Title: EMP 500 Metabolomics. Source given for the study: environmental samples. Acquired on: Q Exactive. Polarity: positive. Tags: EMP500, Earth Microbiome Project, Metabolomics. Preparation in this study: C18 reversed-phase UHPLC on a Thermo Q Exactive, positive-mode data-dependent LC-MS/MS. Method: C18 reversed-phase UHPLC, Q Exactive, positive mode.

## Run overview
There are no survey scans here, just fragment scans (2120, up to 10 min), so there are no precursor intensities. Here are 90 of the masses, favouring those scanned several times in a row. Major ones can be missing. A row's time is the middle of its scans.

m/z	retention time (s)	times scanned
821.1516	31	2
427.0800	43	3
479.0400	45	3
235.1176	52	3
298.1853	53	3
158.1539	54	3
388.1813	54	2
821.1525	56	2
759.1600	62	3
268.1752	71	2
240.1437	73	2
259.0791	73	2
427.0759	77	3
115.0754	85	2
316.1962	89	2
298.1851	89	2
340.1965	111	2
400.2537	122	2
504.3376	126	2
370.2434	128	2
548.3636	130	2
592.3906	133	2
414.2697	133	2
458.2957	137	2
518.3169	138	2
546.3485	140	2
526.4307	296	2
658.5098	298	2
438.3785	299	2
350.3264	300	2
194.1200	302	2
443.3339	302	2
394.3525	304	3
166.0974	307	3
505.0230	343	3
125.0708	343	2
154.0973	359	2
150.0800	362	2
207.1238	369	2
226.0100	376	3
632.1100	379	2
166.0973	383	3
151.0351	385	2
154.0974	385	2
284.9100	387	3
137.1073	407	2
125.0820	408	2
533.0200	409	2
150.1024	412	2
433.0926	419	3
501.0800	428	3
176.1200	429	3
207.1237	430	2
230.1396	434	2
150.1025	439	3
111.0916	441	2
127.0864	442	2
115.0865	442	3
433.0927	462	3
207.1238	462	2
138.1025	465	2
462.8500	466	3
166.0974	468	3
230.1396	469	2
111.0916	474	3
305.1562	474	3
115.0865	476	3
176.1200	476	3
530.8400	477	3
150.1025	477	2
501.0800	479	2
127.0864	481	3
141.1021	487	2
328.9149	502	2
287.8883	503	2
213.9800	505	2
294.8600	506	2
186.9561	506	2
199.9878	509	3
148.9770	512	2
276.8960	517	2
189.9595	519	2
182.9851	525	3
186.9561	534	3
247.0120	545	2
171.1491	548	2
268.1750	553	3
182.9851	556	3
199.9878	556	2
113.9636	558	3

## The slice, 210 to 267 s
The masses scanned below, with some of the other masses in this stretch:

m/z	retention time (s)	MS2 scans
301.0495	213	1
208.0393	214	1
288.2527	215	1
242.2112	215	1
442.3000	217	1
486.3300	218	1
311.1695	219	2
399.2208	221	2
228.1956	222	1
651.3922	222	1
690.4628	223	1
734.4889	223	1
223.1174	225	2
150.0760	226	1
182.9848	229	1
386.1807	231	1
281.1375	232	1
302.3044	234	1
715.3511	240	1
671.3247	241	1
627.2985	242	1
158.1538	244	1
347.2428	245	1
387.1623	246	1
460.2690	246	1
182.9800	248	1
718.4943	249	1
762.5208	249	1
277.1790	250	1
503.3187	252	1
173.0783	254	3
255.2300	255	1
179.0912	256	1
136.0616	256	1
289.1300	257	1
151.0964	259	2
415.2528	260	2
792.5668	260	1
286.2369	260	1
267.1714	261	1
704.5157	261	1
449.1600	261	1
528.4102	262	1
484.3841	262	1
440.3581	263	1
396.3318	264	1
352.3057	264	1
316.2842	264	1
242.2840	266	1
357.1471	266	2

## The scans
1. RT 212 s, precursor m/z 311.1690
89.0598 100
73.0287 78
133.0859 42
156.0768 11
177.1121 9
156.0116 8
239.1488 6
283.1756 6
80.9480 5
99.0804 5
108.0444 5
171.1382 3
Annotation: Likely formula C13H26O8 ([M+H]+, ion C13H27O8+). (p = 0.96). Class: Carboxylic acids and derivatives.
Chance of each structure for C13H26O8 [M+H]+: O=COCCOCCOCCOCCOCCOCCO, p=57% | O=C(O)CCOCCOCCOCCOCCOCCO, p=3% | not listed, p=40%

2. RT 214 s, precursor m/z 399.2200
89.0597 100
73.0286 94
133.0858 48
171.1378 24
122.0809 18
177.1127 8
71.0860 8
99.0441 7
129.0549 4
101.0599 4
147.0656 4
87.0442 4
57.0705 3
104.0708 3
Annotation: Fragments: 177.1127 C8H17O4+, 171.1378 C10H19O2+, 89.0597 C4H9O2+, 73.0286 C3H5O2+. Likely formula C17H34O10 ([M+H]+, ion C17H35O10+). (p = 0.91).
Chance of each structure for C17H34O10 [M+H]+: O=COCCOCCOCCOCCOCCOCCOCCOCCO (in silico), p=17% | O=C(O)CCOCCOCCOCCOCCOCCOCCOCCO, p=15% | not listed, p=68%

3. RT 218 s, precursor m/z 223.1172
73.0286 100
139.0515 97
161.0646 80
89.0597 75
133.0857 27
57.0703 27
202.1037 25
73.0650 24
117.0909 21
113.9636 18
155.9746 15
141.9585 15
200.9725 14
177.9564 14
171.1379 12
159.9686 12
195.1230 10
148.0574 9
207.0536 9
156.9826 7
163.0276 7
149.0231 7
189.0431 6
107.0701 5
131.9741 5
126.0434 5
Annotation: Assigned product ions: 89.0597 C4H9O2+, 73.0286 C3H5O2+. [M+H]+ of C9H18O6; best candidate, uncertain: 2-[2-[2-(2-hydroxyethoxy)ethoxy]ethoxy]ethyl formate, O=COCCOCCOCCOCCO. Some main peaks are unassigned, so the spectrum may be mixed.

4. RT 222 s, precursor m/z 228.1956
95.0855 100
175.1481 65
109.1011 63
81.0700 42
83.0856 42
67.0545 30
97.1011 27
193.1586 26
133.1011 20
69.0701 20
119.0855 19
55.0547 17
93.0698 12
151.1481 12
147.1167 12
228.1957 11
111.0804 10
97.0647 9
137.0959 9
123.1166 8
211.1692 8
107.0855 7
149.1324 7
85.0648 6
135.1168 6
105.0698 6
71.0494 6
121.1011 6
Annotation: Ion formula C13H26NO2+; adduct and structure open. (p = 1.00) Class: Fatty Acyls.

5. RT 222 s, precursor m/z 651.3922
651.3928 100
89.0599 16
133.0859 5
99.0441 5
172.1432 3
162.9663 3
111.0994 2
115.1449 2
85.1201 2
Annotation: [M+Na]+ of C30H60O13; best candidate, uncertain: CCCCCCCC(=O)OCCOCCOCCOCCOCCOCCOCCOCCOCCOCCOCCO. (p = 0.68) Class: Fatty Acyls. This ion alone may not settle the call.

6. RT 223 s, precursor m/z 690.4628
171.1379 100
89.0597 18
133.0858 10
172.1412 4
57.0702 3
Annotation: [M+NH4]+ of C32H64O14, probably CCCCCCCC(=O)OCCOCCOCCOCCOCCOCCOCCOCCOCCOCCOCCOCCO. (p = 0.77). Class: Fatty Acyls.
Chance of each structure for C32H64O14 [M+NH4]+: CCCCCCCC(=O)OCCOCCOCCOCCOCCOCCOCCOCCOCCOCCOCCOCCO, p=77% | not listed, p=23%

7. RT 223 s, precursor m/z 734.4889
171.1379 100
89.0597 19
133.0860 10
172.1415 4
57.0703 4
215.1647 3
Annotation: Fragments: 171.1379 C10H19O2+, 89.0597 C4H9O2+. [M+NH4]+ of C34H68O15, probably CCCCCCCC(=O)OCCOCCOCCOCCOCCOCCOCCOCCOCCOCCOCCOCCOCCO. (p = 0.73). Class: Fatty Acyls.
Chance of each structure for C34H68O15 [M+NH4]+: CCCCCCCC(=O)OCCOCCOCCOCCOCCOCCOCCOCCOCCOCCOCCOCCOCCO, p=73% | CCCCC(CC)C(=O)OCCOCCOCCOCCOCCOCCOCCOCCOCCOCCOCCOCCOCCO, p=4% | not listed, p=23%

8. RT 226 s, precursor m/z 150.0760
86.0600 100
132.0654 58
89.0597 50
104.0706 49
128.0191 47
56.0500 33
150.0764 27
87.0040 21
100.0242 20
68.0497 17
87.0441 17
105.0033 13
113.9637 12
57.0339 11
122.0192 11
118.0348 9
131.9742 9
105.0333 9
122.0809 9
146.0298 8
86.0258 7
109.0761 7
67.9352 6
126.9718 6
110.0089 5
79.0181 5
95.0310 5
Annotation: Likely formula C5H11NO4 ([M+H]+, ion C5H12NO4+). (p = 0.98)

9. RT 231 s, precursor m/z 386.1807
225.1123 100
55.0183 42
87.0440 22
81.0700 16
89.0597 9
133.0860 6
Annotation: Ion formula probably C18H28NO8+. (p = 0.81)

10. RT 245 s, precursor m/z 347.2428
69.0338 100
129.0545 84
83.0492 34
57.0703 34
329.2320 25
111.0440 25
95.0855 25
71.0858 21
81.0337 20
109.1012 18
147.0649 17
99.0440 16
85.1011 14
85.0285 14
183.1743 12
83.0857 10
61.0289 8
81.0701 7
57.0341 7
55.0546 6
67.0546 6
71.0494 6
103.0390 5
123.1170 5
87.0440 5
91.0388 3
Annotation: Assigned product ions: 129.0545 C6H9O3+, 83.0492 C5H7O+, 69.0338 C4H5O+. Likely formula C18H34O6 ([M+H]+, ion C18H35O6+). (p = 0.82).
Chance of each structure: Sorbitan monolaurate, CCCCCCCCCCCC(=O)OCC(O)C1OCC(O)C1O as [M+H]+, p=43% | CCCCCCCCCCCC(=O)OC(CO)C1OCC(O)C1O as [M+H]+, p=9% | CCCCCCCCCCCC(=O)OC(CO)C(O)C(O)C(O)CO as [M+H-H2O]+, p=8% | (3,4,5-trihydroxyoxan-2-yl)methyl dodecanoate, CCCCCCCCCCCC(=O)OCC1OCC(O)C(O)C1O as [M+H]+, p=5% | [(2R,3R,4R,5S)-2,3,4,5,6-pentahydroxyhexyl] dodecanoate, CCCCCCCCCCCC(=O)OCC(O)C(O)C(O)C(O)CO as [M+H-H2O]+, p=5% | not listed, p=30%

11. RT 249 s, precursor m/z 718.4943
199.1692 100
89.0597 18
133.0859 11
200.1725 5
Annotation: Assigned product ions: 199.1692 C12H23O2+, 89.0597 C4H9O2+. [M+NH4]+ of C34H68O14; best candidate, uncertain: CCCCCCCCCC(=O)OCCOCCOCCOCCOCCOCCOCCOCCOCCOCCOCCOCCO. (p = 0.62). Class: Fatty Acyls.
Chance of each structure for C34H68O14 [M+NH4]+: CCCCCCCCCC(=O)OCCOCCOCCOCCOCCOCCOCCOCCOCCOCCOCCOCCO, p=62% | not listed, p=38%

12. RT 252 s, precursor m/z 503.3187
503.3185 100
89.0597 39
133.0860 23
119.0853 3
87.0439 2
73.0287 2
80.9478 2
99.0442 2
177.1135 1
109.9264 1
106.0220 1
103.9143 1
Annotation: Fragments with one fitting formula: 119.0853 C9H11+, 99.0442 C5H7O2+, 89.0597 C4H9O2+, 87.0439 C4H7O2+, 73.0287 C3H5O2+. Tentative formulas, best first: C26H47O9+, score 0.10. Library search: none.

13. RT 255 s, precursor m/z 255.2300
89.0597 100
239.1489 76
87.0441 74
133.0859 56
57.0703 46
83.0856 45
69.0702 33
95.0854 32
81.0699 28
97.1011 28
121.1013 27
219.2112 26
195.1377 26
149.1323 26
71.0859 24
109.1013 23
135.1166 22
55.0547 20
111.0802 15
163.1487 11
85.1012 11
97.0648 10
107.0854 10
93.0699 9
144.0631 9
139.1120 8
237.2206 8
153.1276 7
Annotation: Likely formula C16H30O2 ([M+H]+, ion C16H31O2+). (p = 0.75)

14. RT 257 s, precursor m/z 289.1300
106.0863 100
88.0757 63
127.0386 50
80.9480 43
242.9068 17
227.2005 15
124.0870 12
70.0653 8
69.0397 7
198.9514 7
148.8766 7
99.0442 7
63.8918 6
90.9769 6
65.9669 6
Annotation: Fragments with one fitting formula: 106.0863 C4H12NO2+, 99.0442 C5H7O2+, 88.0757 C4H10NO+, 70.0653 C4H8N+. Tentative formulas, best first: C14H17N4O3+, score 0.20. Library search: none.

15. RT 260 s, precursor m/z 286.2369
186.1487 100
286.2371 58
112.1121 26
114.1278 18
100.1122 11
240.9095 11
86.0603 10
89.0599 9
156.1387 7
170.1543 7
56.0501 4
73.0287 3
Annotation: Ion formula probably C16H32NO3+. (p = 0.58)

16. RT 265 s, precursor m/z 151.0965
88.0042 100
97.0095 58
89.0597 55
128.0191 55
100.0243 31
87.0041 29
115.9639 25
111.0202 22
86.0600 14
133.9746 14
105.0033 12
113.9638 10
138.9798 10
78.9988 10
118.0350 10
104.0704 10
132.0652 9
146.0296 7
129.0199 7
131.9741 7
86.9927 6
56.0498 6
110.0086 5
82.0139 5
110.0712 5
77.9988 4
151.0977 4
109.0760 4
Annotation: Ion formula C6H15O4+; adduct and structure open. Some main peaks are unassigned, so the spectrum may be mixed.

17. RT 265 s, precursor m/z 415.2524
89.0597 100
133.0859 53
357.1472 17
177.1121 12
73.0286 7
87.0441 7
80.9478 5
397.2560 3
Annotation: Fragment formulas: 177.1121 C8H17O4+, 89.0597 C4H9O2+, 87.0441 C4H7O2+. [M+H]+ of C18H38O10. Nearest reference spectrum Nonaethylene glycol, OCCOCCOCCOCCOCCOCCOCCOCCOCCO; the fit is partial, so an isomer is as likely. Belongs to Organooxygen compounds.

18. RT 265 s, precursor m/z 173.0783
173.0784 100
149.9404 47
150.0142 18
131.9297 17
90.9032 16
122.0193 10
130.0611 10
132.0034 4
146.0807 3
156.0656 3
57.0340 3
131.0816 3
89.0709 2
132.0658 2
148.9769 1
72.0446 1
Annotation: Ion formula probably C6H14NaO4+. A better scan would help confirm this.

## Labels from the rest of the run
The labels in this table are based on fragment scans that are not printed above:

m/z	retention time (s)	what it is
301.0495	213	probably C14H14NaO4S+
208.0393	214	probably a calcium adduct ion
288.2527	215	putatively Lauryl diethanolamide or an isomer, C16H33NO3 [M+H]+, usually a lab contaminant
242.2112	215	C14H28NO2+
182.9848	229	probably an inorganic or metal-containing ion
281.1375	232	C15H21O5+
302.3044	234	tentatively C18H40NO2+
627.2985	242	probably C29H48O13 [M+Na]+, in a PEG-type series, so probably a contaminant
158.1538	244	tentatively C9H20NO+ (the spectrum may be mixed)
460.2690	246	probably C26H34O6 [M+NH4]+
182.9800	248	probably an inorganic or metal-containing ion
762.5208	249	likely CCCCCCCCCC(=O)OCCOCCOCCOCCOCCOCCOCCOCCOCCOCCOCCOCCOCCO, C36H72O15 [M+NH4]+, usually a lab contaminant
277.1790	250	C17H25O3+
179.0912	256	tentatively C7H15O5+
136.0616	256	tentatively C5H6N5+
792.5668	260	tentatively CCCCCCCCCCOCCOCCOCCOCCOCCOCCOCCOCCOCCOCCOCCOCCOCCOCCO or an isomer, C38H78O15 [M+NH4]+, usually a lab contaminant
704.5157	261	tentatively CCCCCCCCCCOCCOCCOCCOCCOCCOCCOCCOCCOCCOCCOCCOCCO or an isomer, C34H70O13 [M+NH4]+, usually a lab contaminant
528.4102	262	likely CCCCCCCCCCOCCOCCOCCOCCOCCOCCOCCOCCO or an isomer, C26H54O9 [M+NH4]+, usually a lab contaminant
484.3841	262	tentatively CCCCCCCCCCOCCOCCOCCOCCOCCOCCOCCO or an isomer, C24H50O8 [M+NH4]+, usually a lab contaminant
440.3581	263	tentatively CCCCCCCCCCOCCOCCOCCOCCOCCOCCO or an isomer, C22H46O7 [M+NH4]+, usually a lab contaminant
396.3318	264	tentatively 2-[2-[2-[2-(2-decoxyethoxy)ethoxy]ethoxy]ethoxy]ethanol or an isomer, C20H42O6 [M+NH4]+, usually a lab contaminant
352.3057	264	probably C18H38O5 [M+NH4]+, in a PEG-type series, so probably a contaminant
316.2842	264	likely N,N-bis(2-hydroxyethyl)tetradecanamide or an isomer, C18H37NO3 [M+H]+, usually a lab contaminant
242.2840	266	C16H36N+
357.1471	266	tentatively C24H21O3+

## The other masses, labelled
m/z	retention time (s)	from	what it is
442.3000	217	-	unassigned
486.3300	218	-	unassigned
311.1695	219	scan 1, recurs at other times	probably C13H26O8 [M+H]+ (perhaps background, or a peak's tail)
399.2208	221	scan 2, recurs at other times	probably C17H34O10 [M+H]+ (perhaps background, or a peak's tail)
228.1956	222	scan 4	C13H26NO2+
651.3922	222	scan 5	tentatively CCCCCCCC(=O)OCCOCCOCCOCCOCCOCCOCCOCCOCCOCCOCCO, C30H60O13 [M+Na]+, usually a lab contaminant
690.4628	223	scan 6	likely CCCCCCCC(=O)OCCOCCOCCOCCOCCOCCOCCOCCOCCOCCOCCOCCO, C32H64O14 [M+NH4]+, usually a lab contaminant
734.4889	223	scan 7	likely CCCCCCCC(=O)OCCOCCOCCOCCOCCOCCOCCOCCOCCOCCOCCOCCOCCO, C34H68O15 [M+NH4]+, usually a lab contaminant
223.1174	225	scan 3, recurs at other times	tentatively 2-[2-[2-(2-hydroxyethoxy)ethoxy]ethoxy]ethyl formate, C9H18O6 [M+H]+ (the spectrum may be mixed), usually a lab contaminant (perhaps background, or a peak's tail)
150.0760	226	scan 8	probably C5H11NO4 [M+H]+
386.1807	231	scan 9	tentatively C18H28NO8+
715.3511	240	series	likely an ethoxylated polymer, in a series with steps of C2H4O
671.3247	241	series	likely an ethoxylated polymer, in a series with steps of C2H4O
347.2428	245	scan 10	probably C18H34O6 [M+H]+
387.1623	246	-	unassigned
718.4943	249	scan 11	tentatively CCCCCCCCCC(=O)OCCOCCOCCOCCOCCOCCOCCOCCOCCOCCOCCOCCO, C34H68O14 [M+NH4]+, usually a lab contaminant
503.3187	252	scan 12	unassigned
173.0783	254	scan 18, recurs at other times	tentatively C6H14NaO4+ (perhaps background, or a peak's tail)
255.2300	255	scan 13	probably C16H30O2 [M+H]+
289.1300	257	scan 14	unassigned
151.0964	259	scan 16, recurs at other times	probably C6H15O4+ (the spectrum may be mixed) (perhaps background, or a peak's tail)
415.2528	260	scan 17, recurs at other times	tentatively Nonaethylene glycol or an isomer, C18H38O10 [M+H]+, usually a lab contaminant (perhaps background, or a peak's tail)
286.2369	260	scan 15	tentatively C16H32NO3+
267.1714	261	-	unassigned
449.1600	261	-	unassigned